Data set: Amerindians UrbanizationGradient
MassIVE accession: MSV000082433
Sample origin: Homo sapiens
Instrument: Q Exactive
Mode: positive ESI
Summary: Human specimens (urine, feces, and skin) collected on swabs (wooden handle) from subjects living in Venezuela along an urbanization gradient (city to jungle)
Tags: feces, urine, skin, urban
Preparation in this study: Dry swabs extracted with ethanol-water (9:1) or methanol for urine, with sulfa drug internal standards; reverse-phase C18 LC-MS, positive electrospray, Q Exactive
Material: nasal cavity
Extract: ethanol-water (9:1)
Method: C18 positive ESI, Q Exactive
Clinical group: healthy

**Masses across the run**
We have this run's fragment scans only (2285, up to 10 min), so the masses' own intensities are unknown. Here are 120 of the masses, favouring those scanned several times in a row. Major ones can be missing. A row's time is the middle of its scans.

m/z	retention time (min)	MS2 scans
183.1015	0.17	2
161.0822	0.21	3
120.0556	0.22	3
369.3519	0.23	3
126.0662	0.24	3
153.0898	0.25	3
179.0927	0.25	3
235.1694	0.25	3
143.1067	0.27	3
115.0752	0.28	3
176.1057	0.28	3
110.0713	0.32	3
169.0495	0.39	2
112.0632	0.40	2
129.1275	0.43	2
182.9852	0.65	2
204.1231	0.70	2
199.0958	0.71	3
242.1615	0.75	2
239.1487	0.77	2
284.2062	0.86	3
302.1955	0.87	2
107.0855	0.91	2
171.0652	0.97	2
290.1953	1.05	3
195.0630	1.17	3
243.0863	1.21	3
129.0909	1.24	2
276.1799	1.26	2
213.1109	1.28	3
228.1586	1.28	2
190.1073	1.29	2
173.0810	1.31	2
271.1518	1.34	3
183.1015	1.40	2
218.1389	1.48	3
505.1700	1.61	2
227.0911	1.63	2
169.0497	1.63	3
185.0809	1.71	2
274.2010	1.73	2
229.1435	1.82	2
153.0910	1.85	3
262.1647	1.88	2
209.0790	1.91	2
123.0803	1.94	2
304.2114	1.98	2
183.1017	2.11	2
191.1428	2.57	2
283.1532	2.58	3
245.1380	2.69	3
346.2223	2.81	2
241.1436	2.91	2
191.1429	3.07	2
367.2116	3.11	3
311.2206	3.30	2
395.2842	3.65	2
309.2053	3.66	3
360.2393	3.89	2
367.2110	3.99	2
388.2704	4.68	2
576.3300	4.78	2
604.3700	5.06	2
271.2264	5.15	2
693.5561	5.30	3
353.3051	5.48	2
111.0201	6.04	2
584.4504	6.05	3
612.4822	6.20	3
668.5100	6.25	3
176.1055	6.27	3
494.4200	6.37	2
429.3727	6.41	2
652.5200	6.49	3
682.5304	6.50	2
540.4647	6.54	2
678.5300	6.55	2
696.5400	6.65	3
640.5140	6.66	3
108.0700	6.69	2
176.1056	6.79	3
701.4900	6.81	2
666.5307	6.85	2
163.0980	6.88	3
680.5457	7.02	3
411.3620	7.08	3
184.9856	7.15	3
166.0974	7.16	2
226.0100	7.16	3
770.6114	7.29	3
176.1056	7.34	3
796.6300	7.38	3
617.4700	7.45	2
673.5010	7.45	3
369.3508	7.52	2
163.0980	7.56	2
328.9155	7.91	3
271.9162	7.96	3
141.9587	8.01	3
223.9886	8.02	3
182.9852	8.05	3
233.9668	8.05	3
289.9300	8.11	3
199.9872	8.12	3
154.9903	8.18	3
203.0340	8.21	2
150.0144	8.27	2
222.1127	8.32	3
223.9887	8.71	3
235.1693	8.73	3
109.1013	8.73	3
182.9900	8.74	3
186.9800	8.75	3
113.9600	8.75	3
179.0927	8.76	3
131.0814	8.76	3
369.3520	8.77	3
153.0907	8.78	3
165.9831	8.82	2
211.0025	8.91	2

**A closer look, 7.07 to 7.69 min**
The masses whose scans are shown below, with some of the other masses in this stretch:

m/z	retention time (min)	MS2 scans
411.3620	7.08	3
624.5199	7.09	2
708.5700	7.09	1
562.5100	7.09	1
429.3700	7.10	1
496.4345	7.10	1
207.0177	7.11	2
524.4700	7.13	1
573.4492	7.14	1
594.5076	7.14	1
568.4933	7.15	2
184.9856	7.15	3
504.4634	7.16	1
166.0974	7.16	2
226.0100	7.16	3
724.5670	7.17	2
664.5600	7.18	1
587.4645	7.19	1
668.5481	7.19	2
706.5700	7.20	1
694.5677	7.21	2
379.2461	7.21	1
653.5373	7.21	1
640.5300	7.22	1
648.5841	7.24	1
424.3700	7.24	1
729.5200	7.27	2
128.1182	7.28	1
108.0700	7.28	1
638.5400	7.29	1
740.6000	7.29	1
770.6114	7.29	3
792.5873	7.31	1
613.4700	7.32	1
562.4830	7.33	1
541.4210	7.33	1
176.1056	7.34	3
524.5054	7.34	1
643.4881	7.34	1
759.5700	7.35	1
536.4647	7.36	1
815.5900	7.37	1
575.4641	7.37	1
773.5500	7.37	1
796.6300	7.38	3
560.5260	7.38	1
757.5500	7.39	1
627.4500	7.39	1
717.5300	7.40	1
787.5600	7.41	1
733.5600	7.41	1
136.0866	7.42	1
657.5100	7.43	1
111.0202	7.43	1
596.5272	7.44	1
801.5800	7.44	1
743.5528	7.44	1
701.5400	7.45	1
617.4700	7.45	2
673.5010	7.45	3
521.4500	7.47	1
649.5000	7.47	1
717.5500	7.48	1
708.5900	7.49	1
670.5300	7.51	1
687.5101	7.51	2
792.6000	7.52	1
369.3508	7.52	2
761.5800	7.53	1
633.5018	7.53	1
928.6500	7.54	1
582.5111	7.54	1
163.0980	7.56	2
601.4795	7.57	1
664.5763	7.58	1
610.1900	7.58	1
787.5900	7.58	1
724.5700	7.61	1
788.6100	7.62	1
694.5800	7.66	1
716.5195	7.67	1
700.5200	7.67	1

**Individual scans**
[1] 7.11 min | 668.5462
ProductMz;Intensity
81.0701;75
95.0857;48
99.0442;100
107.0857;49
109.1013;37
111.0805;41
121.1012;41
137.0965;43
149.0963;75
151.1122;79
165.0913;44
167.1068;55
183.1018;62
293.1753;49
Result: Candidate ion formulas, none certain: C39H74NO7+, score 0.59. If C39H74NO7+: assigned product ions: 293.1753 C17H25O4+, 183.1018 C10H15O3+, 167.1068 C10H15O2+, 165.0913 C10H13O2+, 151.1122 C10H15O+, 137.0965 C9H13O+, 111.0805 C7H11O+, 109.1013 C8H13+, 107.0857 C8H11+, 99.0442 C5H7O2+, 95.0857 C7H11+, 81.0701 C6H9+.

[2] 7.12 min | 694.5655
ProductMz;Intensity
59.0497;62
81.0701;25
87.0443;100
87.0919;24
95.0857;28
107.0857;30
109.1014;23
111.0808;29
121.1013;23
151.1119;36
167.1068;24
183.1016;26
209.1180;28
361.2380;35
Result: Candidate ion formulas, none certain: C41H76NO7+, score 0.21. Fragments with one fitting formula: 109.1014 C8H13+, 107.0857 C8H11+, 95.0857 C7H11+, 87.0919 C4H11N2+, 87.0443 C4H7O2+, 81.0701 C6H9+, 59.0497 C3H7O+.

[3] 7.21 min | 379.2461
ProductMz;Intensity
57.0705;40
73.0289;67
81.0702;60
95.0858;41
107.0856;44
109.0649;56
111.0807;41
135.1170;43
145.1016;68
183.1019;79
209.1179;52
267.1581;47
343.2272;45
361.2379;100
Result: Tentative composition C22H35O5+.
Peaks: m/z 361.2379 C22H33O4+ (H2O lost); m/z 343.2272 C22H31O3+ (2 H2O lost); m/z 267.1581 C15H23O4+; m/z 209.1179 C12H17O3+; m/z 183.1019 C10H15O3+; m/z 145.1016 C11H13+; m/z 135.1170 C10H15+; m/z 111.0807 C7H11O+; m/z 109.0649 C7H9O+; m/z 107.0856 C8H11+; m/z 95.0858 C7H11+; m/z 81.0702 C6H9+; m/z 73.0289 C3H5O2+; m/z 57.0705 C4H9+

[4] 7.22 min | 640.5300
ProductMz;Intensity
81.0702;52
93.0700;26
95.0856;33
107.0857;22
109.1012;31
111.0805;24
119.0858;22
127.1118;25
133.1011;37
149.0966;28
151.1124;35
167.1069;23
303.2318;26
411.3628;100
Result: Tentative composition C41H70NO4+.
Peaks: m/z 411.3628 C29H47O+; m/z 303.2318 C20H31O2+; m/z 167.1069 C10H15O2+; m/z 151.1124 C10H15O+; m/z 127.1118 C8H15O+; m/z 119.0858 C9H11+; m/z 111.0805 C7H11O+; m/z 109.1012 C8H13+; m/z 107.0857 C8H11+; m/z 95.0856 C7H11+; m/z 93.0700 C7H9+; m/z 81.0702 C6H9+

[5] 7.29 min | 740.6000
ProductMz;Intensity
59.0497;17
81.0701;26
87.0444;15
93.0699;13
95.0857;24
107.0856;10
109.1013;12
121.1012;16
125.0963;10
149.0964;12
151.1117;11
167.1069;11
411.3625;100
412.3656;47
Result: Fragments with one fitting formula: 109.1013 C8H13+, 107.0856 C8H11+, 95.0857 C7H11+, 93.0699 C7H9+, 87.0444 C4H7O2+, 81.0701 C6H9+, 59.0497 C3H7O+.

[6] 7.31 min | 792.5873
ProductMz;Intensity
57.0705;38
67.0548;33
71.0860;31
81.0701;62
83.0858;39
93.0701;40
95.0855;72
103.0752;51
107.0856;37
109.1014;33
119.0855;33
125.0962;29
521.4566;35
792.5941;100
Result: A weak lead: PC O-38:6, C46H82NO7P, [M+H]+. A better scan would help confirm this.
Peaks: m/z 792.5941 precursor; m/z 521.4566 C33H61O4+; m/z 119.0855 C9H11+; m/z 109.1014 C8H13+; m/z 107.0856 C8H11+; m/z 103.0752 C5H11O2+; m/z 95.0855 C7H11+; m/z 93.0701 C7H9+; m/z 83.0858 C6H11+; m/z 81.0701 C6H9+; m/z 71.0860 C5H11+; m/z 67.0548 C5H7+; m/z 57.0705 C4H9+

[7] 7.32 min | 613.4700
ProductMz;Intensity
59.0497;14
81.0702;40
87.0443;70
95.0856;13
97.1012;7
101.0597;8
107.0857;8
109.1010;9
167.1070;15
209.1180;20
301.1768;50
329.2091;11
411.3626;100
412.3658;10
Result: Fragments with one fitting formula: 109.1010 C8H13+, 107.0857 C8H11+, 97.1012 C7H13+, 95.0856 C7H11+, 87.0443 C4H7O2+, 81.0702 C6H9+, 59.0497 C3H7O+.

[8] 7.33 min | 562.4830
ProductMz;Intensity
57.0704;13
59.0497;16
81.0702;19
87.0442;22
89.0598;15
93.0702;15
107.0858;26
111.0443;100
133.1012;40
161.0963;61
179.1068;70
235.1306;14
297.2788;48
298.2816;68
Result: A weak lead: Cer 33:1;O3, C33H65NO4, [M+Na]+. A better scan would help confirm this.
Peaks: m/z 297.2788 C19H37O2+; m/z 235.1306 C12H20NaO3+; m/z 179.1068 C11H15O2+; m/z 161.0963 C11H13O+; m/z 111.0443 C6H7O2+; m/z 107.0858 C8H11+; m/z 93.0702 C7H9+; m/z 87.0442 C4H7O2+; m/z 81.0702 C6H9+; m/z 59.0497 C3H7O+; m/z 57.0704 C4H9+

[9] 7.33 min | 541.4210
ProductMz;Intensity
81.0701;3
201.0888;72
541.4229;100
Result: Tentative composition C33H58NaO4+. Another ion of the same compound would help confirm this.
Peaks: m/z 541.4229 precursor; m/z 201.0888 C11H14NaO2+; m/z 81.0701 C6H9+

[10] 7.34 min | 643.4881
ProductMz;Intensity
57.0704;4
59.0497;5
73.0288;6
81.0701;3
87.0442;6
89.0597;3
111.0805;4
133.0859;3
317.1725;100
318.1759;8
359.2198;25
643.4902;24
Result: Candidate ion formulas, none certain: C35H67N2O8+, score 0.29. Fragments with one fitting formula: 87.0442 C4H7O2+, 73.0288 C3H5O2+.

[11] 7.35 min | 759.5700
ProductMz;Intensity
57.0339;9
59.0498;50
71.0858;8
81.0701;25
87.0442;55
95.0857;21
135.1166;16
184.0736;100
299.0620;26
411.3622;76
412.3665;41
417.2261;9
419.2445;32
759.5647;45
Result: Fragments with one fitting formula: 135.1166 C10H15+, 95.0857 C7H11+, 87.0442 C4H7O2+, 81.0701 C6H9+, 71.0858 C5H11+, 59.0498 C3H7O+, 57.0339 C3H5O+.

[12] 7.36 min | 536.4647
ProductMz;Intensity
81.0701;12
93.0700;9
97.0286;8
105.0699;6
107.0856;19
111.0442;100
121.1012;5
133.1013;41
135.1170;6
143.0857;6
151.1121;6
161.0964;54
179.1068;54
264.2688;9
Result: C33H62NO4+; most likely C33H58O4 as [M+NH4]+. No structure assigned.
Peaks: m/z 264.2688 C18H34N+; m/z 179.1068 C11H15O2+; m/z 161.0964 C11H13O+; m/z 151.1121 C10H15O+; m/z 143.0857 C11H11+; m/z 135.1170 C10H15+; m/z 111.0442 C6H7O2+; m/z 107.0856 C8H11+; m/z 105.0699 C8H9+; m/z 97.0286 C5H5O2+; m/z 93.0700 C7H9+; m/z 81.0701 C6H9+

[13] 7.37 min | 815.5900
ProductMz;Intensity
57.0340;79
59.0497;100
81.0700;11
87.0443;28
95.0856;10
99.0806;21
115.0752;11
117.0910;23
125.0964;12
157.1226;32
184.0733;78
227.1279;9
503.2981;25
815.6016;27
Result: Tentative composition C42H85N2NaO9P+. Another ion of the same compound would help confirm this.
Peaks: m/z 157.1226 C9H17O2+; m/z 117.0910 C6H13O2+; m/z 115.0752 C6H11O2+; m/z 99.0806 C6H11O+; m/z 95.0856 C7H11+; m/z 87.0443 C4H7O2+; m/z 81.0700 C6H9+; m/z 59.0497 C3H7O+; m/z 57.0340 C3H5O+

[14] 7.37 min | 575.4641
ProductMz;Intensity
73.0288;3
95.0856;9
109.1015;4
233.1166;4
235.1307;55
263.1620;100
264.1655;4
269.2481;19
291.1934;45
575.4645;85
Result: Tentative composition C34H64NaO5+. Another ion of the same compound would help confirm this.
Peaks: m/z 575.4645 precursor; m/z 291.1934 C16H28NaO3+; m/z 269.2481 C17H33O2+; m/z 263.1620 C14H24NaO3+; m/z 235.1307 C12H20NaO3+; m/z 109.1015 C8H13+; m/z 95.0856 C7H11+

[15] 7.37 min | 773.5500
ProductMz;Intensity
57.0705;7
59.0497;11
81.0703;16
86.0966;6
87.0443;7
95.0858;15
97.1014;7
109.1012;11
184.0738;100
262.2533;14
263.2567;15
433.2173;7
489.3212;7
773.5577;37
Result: Fragments with one fitting formula: 109.1012 C8H13+, 97.1014 C7H13+, 95.0858 C7H11+, 87.0443 C4H7O2+, 86.0966 C5H12N+, 81.0703 C6H9+, 59.0497 C3H7O+, 57.0705 C4H9+.

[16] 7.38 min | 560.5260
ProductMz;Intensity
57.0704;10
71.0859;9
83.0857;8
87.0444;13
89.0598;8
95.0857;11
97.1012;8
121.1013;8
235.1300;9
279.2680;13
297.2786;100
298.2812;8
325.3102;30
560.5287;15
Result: Candidate ion formulas, none certain: C33H70NO5+, score 0.32. Fragments with one fitting formula: 97.1012 C7H13+, 95.0857 C7H11+, 89.0598 C4H9O2+, 87.0444 C4H7O2+, 83.0857 C6H11+, 71.0859 C5H11+, 57.0704 C4H9+.

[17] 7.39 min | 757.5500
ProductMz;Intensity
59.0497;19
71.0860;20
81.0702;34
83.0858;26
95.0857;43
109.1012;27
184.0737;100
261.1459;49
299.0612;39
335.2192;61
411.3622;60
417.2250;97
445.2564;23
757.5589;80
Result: Fragments with one fitting formula: 109.1012 C8H13+, 95.0857 C7H11+, 83.0858 C6H11+, 81.0702 C6H9+, 71.0860 C5H11+, 59.0497 C3H7O+.

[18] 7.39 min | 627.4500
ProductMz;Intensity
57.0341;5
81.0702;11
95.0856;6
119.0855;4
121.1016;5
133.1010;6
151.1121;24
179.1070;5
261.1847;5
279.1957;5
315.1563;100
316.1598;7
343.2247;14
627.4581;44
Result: Fragments with one fitting formula: 95.0856 C7H11+, 81.0702 C6H9+.

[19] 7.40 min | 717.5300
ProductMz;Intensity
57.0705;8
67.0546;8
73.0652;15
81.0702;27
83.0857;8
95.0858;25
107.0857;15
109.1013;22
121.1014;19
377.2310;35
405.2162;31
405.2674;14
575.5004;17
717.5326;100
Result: Fragments with one fitting formula: 109.1013 C8H13+, 107.0857 C8H11+, 95.0858 C7H11+, 83.0857 C6H11+, 81.0702 C6H9+, 73.0652 C4H9O+, 67.0546 C5H7+, 57.0705 C4H9+.

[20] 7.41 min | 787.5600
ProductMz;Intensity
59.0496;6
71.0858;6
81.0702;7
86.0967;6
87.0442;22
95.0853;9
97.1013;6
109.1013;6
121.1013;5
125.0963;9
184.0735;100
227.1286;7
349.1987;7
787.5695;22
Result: A weak lead: PC 34:4;O, C42H76NO9P, [M+NH4]+.
Peaks: m/z 787.5695 precursor; m/z 227.1286 C12H19O4+; m/z 184.0735 C5H15NO4P+; m/z 109.1013 C8H13+; m/z 97.1013 C7H13+; m/z 95.0853 C7H11+; m/z 87.0442 C4H7O2+; m/z 86.0967 C5H12N+; m/z 81.0702 C6H9+; m/z 71.0858 C5H11+; m/z 59.0496 C3H7O+

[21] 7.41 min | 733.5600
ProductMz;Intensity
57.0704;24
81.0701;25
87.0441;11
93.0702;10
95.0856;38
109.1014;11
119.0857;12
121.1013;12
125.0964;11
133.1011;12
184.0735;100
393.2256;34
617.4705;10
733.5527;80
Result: Fragments with one fitting formula: 119.0857 C9H11+, 109.1014 C8H13+, 95.0856 C7H11+, 93.0702 C7H9+, 87.0441 C4H7O2+, 81.0701 C6H9+, 57.0704 C4H9+.

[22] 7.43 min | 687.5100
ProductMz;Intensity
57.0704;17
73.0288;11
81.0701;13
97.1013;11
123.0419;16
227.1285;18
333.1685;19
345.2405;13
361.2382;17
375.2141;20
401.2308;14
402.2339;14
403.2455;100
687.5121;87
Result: Fragments with one fitting formula: 97.1013 C7H13+, 81.0701 C6H9+, 73.0288 C3H5O2+, 57.0704 C4H9+.

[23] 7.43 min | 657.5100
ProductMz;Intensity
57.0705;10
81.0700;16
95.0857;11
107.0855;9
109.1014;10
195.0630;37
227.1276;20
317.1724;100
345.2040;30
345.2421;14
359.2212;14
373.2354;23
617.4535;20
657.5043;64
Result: Fragments with one fitting formula: 109.1014 C8H13+, 107.0855 C8H11+, 95.0857 C7H11+, 81.0700 C6H9+, 57.0705 C4H9+.

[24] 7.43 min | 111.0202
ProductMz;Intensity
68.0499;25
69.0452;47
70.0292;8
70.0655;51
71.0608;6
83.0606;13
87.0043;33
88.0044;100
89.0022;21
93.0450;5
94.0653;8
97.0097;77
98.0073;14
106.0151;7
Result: Unassigned.

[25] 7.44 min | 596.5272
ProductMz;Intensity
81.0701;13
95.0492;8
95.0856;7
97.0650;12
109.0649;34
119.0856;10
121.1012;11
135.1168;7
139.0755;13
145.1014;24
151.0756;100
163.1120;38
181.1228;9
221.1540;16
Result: Tentative composition C36H70NO5+. A better scan would help confirm this.
Peaks: m/z 221.1540 C14H21O2+; m/z 181.1228 C11H17O2+; m/z 163.1120 C11H15O+; m/z 151.0756 C9H11O2+; m/z 145.1014 C11H13+; m/z 139.0755 C8H11O2+; m/z 135.1168 C10H15+; m/z 119.0856 C9H11+; m/z 109.0649 C7H9O+; m/z 97.0650 C6H9O+; m/z 95.0856 C7H11+; m/z 95.0492 C6H7O+; m/z 81.0701 C6H9+

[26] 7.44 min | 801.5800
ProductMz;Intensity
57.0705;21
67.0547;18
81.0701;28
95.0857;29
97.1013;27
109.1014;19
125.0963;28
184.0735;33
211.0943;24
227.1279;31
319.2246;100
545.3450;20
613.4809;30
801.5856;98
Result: Fragments with one fitting formula: 109.1014 C8H13+, 97.1013 C7H13+, 95.0857 C7H11+, 81.0701 C6H9+, 67.0547 C5H7+, 57.0705 C4H9+.

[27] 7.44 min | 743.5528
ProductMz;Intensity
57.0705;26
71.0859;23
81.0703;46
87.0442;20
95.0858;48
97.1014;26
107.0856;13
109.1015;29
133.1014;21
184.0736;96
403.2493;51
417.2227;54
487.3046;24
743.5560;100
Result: Fragments with one fitting formula: 109.1015 C8H13+, 107.0856 C8H11+, 97.1014 C7H13+, 95.0858 C7H11+, 87.0442 C4H7O2+, 81.0703 C6H9+, 71.0859 C5H11+, 57.0705 C4H9+.

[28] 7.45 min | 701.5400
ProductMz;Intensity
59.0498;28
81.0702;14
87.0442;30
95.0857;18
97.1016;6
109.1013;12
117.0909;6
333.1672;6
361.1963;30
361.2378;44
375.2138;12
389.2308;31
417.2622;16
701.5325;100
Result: Fragments with one fitting formula: 109.1013 C8H13+, 97.1016 C7H13+, 95.0857 C7H11+, 87.0442 C4H7O2+, 81.0702 C6H9+, 59.0498 C3H7O+.

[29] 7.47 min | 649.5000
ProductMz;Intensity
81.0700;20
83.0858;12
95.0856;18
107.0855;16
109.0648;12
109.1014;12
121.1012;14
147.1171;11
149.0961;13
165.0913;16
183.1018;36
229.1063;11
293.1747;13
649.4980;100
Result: Candidate ion formulas, none certain: C34H69N2O9+, score 0.13; C39H69O7+, score 0.10. Fragments with one fitting formula: 147.1171 C11H15+, 109.1014 C8H13+, 107.0855 C8H11+, 95.0856 C7H11+, 83.0858 C6H11+, 81.0700 C6H9+.

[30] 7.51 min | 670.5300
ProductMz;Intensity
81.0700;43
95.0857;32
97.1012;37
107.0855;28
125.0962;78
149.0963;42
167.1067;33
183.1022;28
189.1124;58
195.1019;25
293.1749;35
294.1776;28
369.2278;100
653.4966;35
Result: Fragments with one fitting formula: 107.0855 C8H11+, 97.1012 C7H13+, 95.0857 C7H11+, 81.0700 C6H9+.

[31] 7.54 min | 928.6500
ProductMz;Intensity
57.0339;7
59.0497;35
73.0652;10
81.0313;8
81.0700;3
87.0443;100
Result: Fragments with one fitting formula: 87.0443 C4H7O2+, 73.0652 C4H9O+, 59.0497 C3H7O+, 57.0339 C3H5O+.

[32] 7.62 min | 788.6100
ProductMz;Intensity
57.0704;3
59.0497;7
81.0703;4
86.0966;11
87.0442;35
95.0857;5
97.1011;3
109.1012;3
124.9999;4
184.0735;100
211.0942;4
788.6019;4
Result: Fragments with one fitting formula: 87.0442 C4H7O2+, 86.0966 C5H12N+, 59.0497 C3H7O+.

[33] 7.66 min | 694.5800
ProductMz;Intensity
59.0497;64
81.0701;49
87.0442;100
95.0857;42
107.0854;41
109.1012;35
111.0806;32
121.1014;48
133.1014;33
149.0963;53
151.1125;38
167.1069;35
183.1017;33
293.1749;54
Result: Candidate ion formulas, none certain: C38H80NO9+, score 0.36. Fragments with one fitting formula: 151.1125 C10H15O+, 109.1012 C8H13+, 107.0854 C8H11+, 95.0857 C7H11+, 87.0442 C4H7O2+, 81.0701 C6H9+, 59.0497 C3H7O+.

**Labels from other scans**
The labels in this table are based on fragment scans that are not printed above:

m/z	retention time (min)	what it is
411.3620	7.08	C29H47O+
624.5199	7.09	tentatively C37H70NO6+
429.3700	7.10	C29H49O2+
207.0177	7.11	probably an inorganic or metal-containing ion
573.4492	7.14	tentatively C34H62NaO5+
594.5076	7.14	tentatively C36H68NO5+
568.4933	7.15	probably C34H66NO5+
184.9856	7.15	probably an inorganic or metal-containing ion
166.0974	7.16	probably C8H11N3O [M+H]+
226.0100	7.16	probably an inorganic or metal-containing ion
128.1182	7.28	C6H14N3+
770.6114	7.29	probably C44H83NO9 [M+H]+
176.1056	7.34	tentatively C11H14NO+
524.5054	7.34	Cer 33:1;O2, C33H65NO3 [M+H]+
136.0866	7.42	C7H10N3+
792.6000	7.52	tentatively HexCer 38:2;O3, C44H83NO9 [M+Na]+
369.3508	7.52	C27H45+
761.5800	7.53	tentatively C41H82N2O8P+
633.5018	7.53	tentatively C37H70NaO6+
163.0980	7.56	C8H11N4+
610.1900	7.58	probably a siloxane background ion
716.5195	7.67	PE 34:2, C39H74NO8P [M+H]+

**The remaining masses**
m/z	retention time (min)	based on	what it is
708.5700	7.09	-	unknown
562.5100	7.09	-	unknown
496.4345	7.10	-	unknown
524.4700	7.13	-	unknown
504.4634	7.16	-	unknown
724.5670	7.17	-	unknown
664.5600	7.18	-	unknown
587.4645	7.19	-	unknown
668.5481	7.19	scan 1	unknown
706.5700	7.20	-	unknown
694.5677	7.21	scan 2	unknown
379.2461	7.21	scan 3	tentatively C22H35O5+
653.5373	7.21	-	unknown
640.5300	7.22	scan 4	tentatively C41H70NO4+
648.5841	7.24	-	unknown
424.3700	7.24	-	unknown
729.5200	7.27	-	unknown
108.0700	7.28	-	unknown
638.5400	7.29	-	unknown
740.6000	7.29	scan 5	unknown
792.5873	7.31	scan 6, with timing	tentatively PC O-38:6, C46H82NO7P [M+H]+, though it may just be [M+Na]+ of the molecule that gives 770.6114 (C44H83NO9)
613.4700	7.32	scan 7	unknown
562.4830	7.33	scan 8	tentatively Cer 33:1;O3, C33H65NO4 [M+Na]+
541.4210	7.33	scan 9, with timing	probably [M+Na]+ of the molecule that gives 536.4647 (C33H58O4)
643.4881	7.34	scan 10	unknown
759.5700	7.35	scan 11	unknown
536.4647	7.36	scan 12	probably C33H58O4 [M+NH4]+
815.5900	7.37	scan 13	tentatively C42H85N2NaO9P+
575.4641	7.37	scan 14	tentatively C34H64NaO5+
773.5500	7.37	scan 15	unknown
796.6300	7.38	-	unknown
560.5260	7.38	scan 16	unknown
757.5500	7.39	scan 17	unknown
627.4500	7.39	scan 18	unknown
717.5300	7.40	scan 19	unknown
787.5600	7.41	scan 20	tentatively PC 34:4;O, C42H76NO9P [M+NH4]+
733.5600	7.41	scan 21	unknown
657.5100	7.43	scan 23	unknown
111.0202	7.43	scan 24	unknown
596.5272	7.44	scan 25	tentatively C36H70NO5+
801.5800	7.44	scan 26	unknown
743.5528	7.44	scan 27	unknown
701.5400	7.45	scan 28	unknown
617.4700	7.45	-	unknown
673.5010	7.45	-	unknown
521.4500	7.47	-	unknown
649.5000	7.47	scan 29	unknown
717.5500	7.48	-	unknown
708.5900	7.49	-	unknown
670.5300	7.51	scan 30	unknown
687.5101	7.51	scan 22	unknown
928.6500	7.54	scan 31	unknown
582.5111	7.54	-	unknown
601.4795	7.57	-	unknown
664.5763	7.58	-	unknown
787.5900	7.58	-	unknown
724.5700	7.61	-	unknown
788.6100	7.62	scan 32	unknown
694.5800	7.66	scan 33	unknown
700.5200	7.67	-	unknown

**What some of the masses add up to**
- At 7.36 min, 2 masses probably come from one molecule, C33H58O4: 536.4647 [M+NH4]+ and 541.4210 [M+Na]+.